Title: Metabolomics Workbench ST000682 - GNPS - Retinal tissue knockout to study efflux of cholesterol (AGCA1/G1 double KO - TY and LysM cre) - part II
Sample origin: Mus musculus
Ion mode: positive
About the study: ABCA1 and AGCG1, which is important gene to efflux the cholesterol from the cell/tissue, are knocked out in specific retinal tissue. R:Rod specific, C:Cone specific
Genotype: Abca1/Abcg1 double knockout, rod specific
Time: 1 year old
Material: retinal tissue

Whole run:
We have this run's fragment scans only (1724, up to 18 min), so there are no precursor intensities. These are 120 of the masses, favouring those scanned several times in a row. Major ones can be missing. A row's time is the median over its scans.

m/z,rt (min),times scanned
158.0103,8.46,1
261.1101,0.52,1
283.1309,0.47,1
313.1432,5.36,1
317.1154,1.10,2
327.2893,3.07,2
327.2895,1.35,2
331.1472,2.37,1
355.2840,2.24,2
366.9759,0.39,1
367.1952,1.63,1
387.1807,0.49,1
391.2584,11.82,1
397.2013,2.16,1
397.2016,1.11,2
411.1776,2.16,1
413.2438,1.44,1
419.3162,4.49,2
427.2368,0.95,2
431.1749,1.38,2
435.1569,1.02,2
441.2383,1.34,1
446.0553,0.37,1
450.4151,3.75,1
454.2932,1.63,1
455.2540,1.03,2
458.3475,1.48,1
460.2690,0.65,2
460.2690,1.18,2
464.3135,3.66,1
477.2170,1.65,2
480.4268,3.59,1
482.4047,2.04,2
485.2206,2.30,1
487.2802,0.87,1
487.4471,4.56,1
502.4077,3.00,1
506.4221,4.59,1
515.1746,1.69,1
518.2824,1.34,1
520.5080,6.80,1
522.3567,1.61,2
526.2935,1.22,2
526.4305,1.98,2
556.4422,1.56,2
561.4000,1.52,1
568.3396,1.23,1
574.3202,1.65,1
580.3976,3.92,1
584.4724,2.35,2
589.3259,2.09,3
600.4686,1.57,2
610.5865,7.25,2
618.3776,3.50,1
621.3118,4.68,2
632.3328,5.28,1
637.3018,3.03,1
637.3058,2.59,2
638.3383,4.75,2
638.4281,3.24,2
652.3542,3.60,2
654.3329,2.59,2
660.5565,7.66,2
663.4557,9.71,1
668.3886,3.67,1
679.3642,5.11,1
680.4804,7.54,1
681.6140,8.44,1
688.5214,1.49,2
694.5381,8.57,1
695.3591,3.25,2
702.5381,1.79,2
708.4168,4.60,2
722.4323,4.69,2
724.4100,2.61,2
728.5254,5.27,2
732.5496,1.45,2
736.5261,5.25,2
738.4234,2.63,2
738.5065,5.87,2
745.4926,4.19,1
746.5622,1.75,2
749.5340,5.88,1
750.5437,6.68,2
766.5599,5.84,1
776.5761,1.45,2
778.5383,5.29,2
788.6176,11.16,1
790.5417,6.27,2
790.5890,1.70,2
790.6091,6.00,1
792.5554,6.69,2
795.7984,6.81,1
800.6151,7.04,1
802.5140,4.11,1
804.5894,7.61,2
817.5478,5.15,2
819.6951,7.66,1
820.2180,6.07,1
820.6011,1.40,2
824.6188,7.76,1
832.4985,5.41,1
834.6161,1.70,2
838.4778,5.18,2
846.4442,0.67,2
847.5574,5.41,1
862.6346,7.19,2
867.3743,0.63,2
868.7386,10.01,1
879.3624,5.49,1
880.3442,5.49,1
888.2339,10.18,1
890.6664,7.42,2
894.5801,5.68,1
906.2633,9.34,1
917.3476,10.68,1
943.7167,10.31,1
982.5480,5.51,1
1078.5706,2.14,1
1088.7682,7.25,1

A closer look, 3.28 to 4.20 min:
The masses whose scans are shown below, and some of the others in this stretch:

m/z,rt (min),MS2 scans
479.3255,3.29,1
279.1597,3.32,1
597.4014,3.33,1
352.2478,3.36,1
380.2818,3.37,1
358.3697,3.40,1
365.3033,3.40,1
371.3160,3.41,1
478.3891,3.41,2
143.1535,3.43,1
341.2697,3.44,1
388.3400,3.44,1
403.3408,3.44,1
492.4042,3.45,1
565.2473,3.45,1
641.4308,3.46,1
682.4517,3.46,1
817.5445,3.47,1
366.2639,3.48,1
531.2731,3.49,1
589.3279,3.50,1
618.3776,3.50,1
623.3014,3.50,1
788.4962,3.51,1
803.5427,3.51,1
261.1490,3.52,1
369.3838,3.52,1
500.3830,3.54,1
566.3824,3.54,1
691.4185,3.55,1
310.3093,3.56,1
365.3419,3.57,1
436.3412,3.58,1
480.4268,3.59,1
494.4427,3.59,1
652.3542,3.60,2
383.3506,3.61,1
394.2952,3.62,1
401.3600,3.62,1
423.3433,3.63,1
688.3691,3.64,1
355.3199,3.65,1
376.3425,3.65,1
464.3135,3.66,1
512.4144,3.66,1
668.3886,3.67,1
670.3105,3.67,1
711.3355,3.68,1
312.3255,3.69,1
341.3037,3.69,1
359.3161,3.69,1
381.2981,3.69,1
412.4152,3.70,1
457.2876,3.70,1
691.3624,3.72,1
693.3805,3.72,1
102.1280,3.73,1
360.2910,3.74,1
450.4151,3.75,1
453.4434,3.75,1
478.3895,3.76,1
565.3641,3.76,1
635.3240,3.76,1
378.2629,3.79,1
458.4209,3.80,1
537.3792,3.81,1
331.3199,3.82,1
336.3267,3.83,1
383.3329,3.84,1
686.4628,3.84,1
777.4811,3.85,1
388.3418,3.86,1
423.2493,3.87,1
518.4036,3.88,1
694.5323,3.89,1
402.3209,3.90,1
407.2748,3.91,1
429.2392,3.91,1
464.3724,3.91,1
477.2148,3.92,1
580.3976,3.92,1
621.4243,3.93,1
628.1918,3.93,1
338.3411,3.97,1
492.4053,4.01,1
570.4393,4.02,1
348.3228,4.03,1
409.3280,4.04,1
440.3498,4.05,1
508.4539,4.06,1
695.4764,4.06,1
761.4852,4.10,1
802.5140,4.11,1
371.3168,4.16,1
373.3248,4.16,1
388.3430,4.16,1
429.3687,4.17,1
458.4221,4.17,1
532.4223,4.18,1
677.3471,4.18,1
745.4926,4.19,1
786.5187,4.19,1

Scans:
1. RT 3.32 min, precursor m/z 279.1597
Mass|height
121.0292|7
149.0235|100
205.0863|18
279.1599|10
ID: Fragments: 205.0863 C12H13O3+, 149.0235 C8H5O3+, 121.0292 C7H5O2+. Tentatively Dibutyl phthalate, CCCCOC(=O)c1ccccc1C(=O)OCCCC or a related isomer (C16H22O4, [M+H]+). Class: Benzene and substituted derivatives.
Chance of each structure for C16H22O4 [M+H]+: Dibutyl phthalate, CCCCOC(=O)c1ccccc1C(=O)OCCCC: 0.36; Butyl isobutyl phthalate, CCCCOC(=O)c1ccccc1C(=O)OCC(C)C: 0.09; Octyl hydrogen phthalate, CCCCCCCCOC(=O)c1ccccc1C(=O)O: 0.09; Diisobutyl phthalate, CC(C)COC(=O)c1ccccc1C(=O)OCC(C)C: 0.06; other: 0.40

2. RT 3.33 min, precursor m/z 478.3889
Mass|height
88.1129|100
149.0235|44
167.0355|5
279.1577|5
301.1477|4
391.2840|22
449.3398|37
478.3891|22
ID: Fragment formulas: 391.2840 C24H39O4+, 149.0235 C8H5O3+, 88.1129 C5H14N+. Tentative composition C29H52NO4+.

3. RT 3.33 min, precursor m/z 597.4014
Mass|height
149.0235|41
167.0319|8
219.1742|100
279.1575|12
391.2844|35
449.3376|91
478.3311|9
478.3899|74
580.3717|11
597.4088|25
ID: Neutral losses: NH3 to 580.3717. Tentative composition C34H53N4O5+. Another ion of the same compound would help confirm this.

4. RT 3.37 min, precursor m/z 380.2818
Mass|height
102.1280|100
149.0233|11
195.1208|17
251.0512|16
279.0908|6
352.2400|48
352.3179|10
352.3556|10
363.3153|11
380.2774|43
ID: Tentative composition C22H38NO4+. A better scan would help confirm this.

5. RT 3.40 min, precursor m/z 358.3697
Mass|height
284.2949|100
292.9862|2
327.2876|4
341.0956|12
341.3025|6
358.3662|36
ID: Tentative composition C22H48NO2+.

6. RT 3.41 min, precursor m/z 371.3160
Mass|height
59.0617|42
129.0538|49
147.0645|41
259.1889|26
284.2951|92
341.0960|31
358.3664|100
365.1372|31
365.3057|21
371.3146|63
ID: Assigned ions: 147.0645 C6H11O4+, 129.0538 C6H9O3+. Tentative composition C22H43O4+. Much of the strong signal is not assigned to this ion.

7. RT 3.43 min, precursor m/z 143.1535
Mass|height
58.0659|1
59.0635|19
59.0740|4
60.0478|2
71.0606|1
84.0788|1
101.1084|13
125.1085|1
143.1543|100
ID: Ion C8H19N2+, likely [M+H]+ of C8H18N2; structure open.

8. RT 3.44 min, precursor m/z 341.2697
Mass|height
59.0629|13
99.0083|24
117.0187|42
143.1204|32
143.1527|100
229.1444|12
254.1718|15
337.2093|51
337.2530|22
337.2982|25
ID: The ion is C20H37O4+. A better scan would help confirm this. Much of the strong signal is not assigned to this ion.

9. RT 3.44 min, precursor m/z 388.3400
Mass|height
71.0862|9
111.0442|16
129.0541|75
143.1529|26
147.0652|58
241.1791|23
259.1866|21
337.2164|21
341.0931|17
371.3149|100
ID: Neutral losses: NH3 to 371.3149. Tentative formulas, best first: C22H46NO4+, score 0.64. If right, neutral C22H42O4, [M+NH4]+. If C22H46NO4+: assigned ions: 371.3149 C22H43O4+, 147.0652 C6H11O4+, 129.0541 C6H9O3+, 111.0442 C6H7O2+.

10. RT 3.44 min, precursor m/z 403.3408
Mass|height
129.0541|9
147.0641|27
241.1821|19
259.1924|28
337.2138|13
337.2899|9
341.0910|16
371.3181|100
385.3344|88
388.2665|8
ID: Tentative composition C23H47O5+. A better scan would help confirm this.

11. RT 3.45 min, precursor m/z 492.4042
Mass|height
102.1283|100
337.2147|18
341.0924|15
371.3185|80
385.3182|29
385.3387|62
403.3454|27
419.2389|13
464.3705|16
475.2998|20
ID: Neutral losses: C2H4 to 464.3705. Tentative composition C30H54NO4+. A better scan would help confirm this.

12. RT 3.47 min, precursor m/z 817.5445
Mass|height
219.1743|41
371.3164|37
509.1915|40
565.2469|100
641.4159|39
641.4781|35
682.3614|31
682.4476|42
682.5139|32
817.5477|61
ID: Unknown.

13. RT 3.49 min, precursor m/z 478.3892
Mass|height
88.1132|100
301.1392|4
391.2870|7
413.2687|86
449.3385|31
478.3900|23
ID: The ion is C29H52NO4+. A better scan would help confirm this.

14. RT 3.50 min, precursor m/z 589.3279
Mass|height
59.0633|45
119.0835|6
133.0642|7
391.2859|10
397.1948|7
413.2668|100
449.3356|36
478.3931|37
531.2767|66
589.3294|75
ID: Tentative composition C35H45N2O6+. Another ion of the same compound would help confirm this.

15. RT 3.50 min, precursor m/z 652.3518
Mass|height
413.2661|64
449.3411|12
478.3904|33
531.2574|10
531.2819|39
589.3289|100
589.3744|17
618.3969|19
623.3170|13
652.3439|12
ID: Tentative formulas, best first: C34H54NO9S+, score 0.13.

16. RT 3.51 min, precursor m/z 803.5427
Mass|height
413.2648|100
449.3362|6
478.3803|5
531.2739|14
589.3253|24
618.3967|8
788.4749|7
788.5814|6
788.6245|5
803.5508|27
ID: Tentative composition C48H76NaO8+.

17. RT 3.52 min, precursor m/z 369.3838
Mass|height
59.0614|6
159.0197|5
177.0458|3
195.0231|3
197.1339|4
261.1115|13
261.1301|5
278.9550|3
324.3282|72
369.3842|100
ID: Fragments: 324.3282 C21H42NO+, 59.0614 C2H7N2+. Tentative composition C23H49N2O+.

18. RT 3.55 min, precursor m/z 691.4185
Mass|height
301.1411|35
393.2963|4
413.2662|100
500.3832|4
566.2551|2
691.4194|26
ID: Assigned ions: 393.2963 C22H42NaO4+, 301.1411 C16H22NaO4+. Ion C40H60NaO8+, likely [M+Na]+ of C40H60O8; structure open.
Chance of each structure for C40H60O8 [M+Na]+: CCC(C)C(=O)c1c(O)c(CC=C(C)C)c(O)c(C(CCCCC(C)C)c2c(O)c(CC=C(C)C)c(O)c(C(O)C(C)CC)c2O)c1O (in silico): 0.16; other: 0.84

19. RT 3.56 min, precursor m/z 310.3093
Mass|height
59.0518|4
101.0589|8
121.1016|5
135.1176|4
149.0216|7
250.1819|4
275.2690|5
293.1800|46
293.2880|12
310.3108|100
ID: Tentative composition C20H40NO+. A better scan would help confirm this.

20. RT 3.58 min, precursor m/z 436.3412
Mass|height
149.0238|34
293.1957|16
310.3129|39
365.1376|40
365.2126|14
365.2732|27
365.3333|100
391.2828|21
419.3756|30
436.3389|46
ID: Neutral losses: C2H7N to 391.2828. Tentative composition C26H46NO4+. A better scan would help confirm this.

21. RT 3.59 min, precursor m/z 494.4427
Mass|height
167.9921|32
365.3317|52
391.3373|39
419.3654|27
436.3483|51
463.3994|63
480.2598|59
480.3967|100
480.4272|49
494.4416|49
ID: Neutral losses: CH5N to 463.3994.

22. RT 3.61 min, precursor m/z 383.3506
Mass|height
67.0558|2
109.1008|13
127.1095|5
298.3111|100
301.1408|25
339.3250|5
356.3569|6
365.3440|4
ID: Tentative composition C24H47O3+. A better scan would help confirm this. Much of the strong signal is not assigned to this ion.

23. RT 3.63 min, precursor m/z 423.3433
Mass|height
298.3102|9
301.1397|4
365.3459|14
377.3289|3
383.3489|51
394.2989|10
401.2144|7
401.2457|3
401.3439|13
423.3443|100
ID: Tentative composition C24H48NaO4+. Another ion of the same compound would help confirm this.

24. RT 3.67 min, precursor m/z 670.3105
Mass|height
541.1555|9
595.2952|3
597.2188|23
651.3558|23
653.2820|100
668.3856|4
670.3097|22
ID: Neutral losses: NH3 to 653.2820. Tentative formulas, best first: C32H48NO14+, score 0.38.

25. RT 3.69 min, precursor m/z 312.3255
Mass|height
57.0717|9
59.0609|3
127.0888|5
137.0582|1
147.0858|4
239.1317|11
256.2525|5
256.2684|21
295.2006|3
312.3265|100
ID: Tentative composition C20H42NO+.

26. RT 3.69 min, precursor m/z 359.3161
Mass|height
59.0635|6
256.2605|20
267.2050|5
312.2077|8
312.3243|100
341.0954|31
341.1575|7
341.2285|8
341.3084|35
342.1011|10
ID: Tentative composition C21H43O4+. A better scan would help confirm this. Much of the strong signal is not assigned to this ion.

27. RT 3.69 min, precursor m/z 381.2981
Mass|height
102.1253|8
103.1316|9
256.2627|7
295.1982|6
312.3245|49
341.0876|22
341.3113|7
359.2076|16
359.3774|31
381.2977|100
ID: Tentative composition C21H42NaO4+. Another ion of the same compound would help confirm this. Much of the strong signal is not assigned to this ion.

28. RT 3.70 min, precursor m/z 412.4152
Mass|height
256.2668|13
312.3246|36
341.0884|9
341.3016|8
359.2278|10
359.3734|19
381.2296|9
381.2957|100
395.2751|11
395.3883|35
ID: Neutral losses: NH3 to 395.3883. Fragment formulas: 395.3883 C26H51O2+, 312.3246 C20H42NO+. Tentative composition C26H54NO2+. Much of the strong signal is not assigned to this ion.

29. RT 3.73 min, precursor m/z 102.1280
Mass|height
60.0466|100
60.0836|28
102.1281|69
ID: Tentative composition C6H16N+. Much of the strong signal is not assigned to this ion.

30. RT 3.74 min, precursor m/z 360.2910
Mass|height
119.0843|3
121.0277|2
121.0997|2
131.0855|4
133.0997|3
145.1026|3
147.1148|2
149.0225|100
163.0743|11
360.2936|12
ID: The ion is C23H38NO2+. A better scan would help confirm this. Much of the strong signal is not assigned to this ion.

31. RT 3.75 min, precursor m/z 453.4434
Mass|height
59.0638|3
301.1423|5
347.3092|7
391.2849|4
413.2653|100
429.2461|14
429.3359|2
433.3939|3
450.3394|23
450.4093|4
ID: Tentative composition C28H57N2O2+. Another ion of the same compound would help confirm this. Much of the strong signal is not assigned to this ion.

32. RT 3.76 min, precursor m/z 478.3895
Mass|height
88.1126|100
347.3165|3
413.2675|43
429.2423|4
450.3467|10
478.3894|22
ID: The ion is C29H52NO4+. A better scan would help confirm this.

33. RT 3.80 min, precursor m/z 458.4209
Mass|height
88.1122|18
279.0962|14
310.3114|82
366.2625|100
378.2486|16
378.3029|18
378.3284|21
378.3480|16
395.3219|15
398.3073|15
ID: Peaks explained: 310.3114 C20H40NO+, 88.1122 C5H14N+. Tentative composition C27H56NO4+. Much of the strong signal is not assigned to this ion.

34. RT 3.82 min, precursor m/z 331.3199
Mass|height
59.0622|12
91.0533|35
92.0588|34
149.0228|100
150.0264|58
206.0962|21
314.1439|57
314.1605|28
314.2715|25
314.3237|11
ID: Tentative composition C20H43O3+. A better scan would help confirm this.

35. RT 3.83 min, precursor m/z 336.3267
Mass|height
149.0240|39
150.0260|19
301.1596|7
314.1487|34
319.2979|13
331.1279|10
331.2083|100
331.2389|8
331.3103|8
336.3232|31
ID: The ion is C22H42NO+. A better scan would help confirm this. Much of the strong signal is not assigned to this ion.

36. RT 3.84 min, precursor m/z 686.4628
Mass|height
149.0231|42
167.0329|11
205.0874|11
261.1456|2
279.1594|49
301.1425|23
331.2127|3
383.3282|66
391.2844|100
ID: Tentative composition C40H64NO8+. Another ion of the same compound would help confirm this.

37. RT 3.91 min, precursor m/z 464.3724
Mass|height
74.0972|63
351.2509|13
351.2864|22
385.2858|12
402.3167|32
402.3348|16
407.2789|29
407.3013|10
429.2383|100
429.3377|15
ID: Tentative composition C28H50NO4+. A better scan would help confirm this.

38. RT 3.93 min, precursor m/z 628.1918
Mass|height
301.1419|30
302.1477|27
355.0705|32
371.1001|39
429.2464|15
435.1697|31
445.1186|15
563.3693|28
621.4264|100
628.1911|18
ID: Reads as siloxane background ion. A better scan would help confirm this.

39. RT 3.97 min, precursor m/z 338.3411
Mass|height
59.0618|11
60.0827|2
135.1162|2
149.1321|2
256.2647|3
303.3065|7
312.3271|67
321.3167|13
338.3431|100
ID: Assigned ions: 321.3167 C22H41O+, 312.3271 C20H42NO+, 303.3065 C22H39+, 256.2647 C16H34NO+. Ion C22H44NO+, likely [M+H]+ of C22H43NO; structure open.

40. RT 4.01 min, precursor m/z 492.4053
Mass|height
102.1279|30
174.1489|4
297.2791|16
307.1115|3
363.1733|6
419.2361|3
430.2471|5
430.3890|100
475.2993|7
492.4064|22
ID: Fragments with one fitting formula: 102.1279 C6H16N+. Tentative formulas, best first: C30H54NO4+, score 0.78. If right, neutral C30H53NO4, [M+H]+.

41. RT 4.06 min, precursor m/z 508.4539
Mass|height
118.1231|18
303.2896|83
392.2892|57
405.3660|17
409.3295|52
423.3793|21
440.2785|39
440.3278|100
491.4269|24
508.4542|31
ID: Neutral losses: NH3 to 491.4269. Fragments with one fitting formula: 118.1231 C6H16NO+.

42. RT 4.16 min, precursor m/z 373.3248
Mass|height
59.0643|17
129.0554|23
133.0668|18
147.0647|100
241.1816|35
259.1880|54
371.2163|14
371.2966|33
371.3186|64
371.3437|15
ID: Fragments with one fitting formula: 129.0554 C6H9O3+.

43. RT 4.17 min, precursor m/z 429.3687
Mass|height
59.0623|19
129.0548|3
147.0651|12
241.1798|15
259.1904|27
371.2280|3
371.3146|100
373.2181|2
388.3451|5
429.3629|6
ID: Tentative composition C24H49N2O4+. Another ion of the same compound would help confirm this.

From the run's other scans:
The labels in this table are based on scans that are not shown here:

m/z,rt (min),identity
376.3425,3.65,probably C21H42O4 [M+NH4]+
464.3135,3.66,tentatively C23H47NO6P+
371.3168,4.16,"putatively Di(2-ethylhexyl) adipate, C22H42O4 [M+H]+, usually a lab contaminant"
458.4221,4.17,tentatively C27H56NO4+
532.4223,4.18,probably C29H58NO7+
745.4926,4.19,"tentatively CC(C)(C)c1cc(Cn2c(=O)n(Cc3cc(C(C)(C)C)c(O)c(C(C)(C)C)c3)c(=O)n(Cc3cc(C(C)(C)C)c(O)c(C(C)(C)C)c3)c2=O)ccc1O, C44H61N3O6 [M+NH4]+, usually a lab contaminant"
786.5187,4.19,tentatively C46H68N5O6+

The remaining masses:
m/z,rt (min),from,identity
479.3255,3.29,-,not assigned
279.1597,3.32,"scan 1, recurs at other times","tentatively Dibutyl phthalate or an isomer, C16H22O4 [M+H]+, usually a lab contaminant (perhaps background, or a peak's tail)"
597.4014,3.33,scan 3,tentatively C34H53N4O5+
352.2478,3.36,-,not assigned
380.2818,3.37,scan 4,tentatively C22H38NO4+
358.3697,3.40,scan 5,tentatively C22H48NO2+
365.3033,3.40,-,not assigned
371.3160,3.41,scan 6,tentatively C22H43O4+ (the spectrum may be mixed)
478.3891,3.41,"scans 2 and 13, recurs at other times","tentatively C29H52NO4+ (perhaps background, or a peak's tail)"
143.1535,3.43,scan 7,probably C8H18N2 [M+H]+
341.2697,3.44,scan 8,probably C20H37O4+ (the spectrum may be mixed)
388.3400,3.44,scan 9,not assigned
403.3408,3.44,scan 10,tentatively C23H47O5+
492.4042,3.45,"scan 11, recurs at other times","tentatively C30H54NO4+ (perhaps background, or a peak's tail)"
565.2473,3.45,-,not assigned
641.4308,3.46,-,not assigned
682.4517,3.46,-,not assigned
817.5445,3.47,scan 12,not assigned
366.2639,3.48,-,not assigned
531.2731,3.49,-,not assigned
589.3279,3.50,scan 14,tentatively C35H45N2O6+
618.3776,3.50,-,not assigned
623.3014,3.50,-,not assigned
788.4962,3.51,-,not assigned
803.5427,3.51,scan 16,tentatively C48H76NaO8+
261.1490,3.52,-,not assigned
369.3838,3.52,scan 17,tentatively C23H49N2O+
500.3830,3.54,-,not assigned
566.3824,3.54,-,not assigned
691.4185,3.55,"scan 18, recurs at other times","probably C40H60O8 [M+Na]+ (perhaps background, or a peak's tail)"
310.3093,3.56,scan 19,tentatively C20H40NO+
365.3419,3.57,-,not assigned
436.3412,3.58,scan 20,tentatively C26H46NO4+
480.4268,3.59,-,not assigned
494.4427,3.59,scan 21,not assigned
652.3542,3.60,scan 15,not assigned
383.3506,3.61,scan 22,tentatively C24H47O3+ (the spectrum may be mixed)
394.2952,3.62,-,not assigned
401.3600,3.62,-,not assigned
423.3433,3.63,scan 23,tentatively C24H48NaO4+
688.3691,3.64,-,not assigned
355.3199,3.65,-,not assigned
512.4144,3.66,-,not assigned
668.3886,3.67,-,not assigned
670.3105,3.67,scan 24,not assigned
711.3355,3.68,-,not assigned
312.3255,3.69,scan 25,tentatively C20H42NO+
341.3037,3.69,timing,probably [M+H-H2O]+ of the molecule that gives 376.3425 (C21H42O4)
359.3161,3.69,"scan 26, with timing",probably [M+H]+ of the molecule that gives 376.3425 (C21H42O4)
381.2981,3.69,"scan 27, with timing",probably [M+Na]+ of the molecule that gives 376.3425 (C21H42O4)
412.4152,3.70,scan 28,tentatively C26H54NO2+ (the spectrum may be mixed)
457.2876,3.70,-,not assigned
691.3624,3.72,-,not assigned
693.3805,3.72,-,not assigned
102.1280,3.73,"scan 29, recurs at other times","tentatively C6H16N+ (the spectrum may be mixed) (perhaps background, or a peak's tail)"
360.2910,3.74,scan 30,probably C23H38NO2+ (the spectrum may be mixed)
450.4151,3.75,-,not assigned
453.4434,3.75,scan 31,tentatively C28H57N2O2+ (the spectrum may be mixed)
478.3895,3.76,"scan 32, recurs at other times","probably C29H52NO4+ (perhaps background, or a peak's tail)"
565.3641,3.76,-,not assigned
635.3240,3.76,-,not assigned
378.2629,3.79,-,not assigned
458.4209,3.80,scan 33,tentatively C27H56NO4+ (the spectrum may be mixed)
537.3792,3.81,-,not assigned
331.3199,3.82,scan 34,tentatively C20H43O3+
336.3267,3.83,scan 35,probably C22H42NO+ (the spectrum may be mixed)
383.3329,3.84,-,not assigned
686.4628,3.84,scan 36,tentatively C40H64NO8+
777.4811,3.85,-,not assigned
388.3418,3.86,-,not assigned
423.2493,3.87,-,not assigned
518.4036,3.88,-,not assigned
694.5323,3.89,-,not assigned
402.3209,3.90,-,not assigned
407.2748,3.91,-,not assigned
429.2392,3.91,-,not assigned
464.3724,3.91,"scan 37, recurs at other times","tentatively C28H50NO4+ (perhaps background, or a peak's tail)"
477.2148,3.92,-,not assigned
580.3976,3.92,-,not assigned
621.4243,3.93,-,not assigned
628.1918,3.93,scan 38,probably a siloxane background ion
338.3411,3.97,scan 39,probably C22H43NO [M+H]+
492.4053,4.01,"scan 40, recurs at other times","not assigned (perhaps background, or a peak's tail)"
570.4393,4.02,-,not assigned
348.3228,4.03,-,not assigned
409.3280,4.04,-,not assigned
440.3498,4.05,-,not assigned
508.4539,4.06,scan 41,not assigned
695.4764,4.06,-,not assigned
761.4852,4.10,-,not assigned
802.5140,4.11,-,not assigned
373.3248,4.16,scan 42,not assigned
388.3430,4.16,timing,"probably [M+NH4]+ of the molecule that gives 371.3168 (putatively Di(2-ethylhexyl) adipate), usually a lab contaminant"
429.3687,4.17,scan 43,tentatively C24H49N2O4+
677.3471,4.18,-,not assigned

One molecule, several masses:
- At 3.65 min, 4 masses probably come from one molecule, C21H42O4: 376.3425 [M+NH4]+, 359.3161 [M+H]+, 381.2981 [M+Na]+ and 341.3037 [M+H-H2O]+.
- At 4.16 min, 2 masses probably come from one molecule, putatively Di(2-ethylhexyl) adipate (C22H42O4), usually a lab contaminant: 371.3168 [M+H]+ and 388.3430 [M+NH4]+.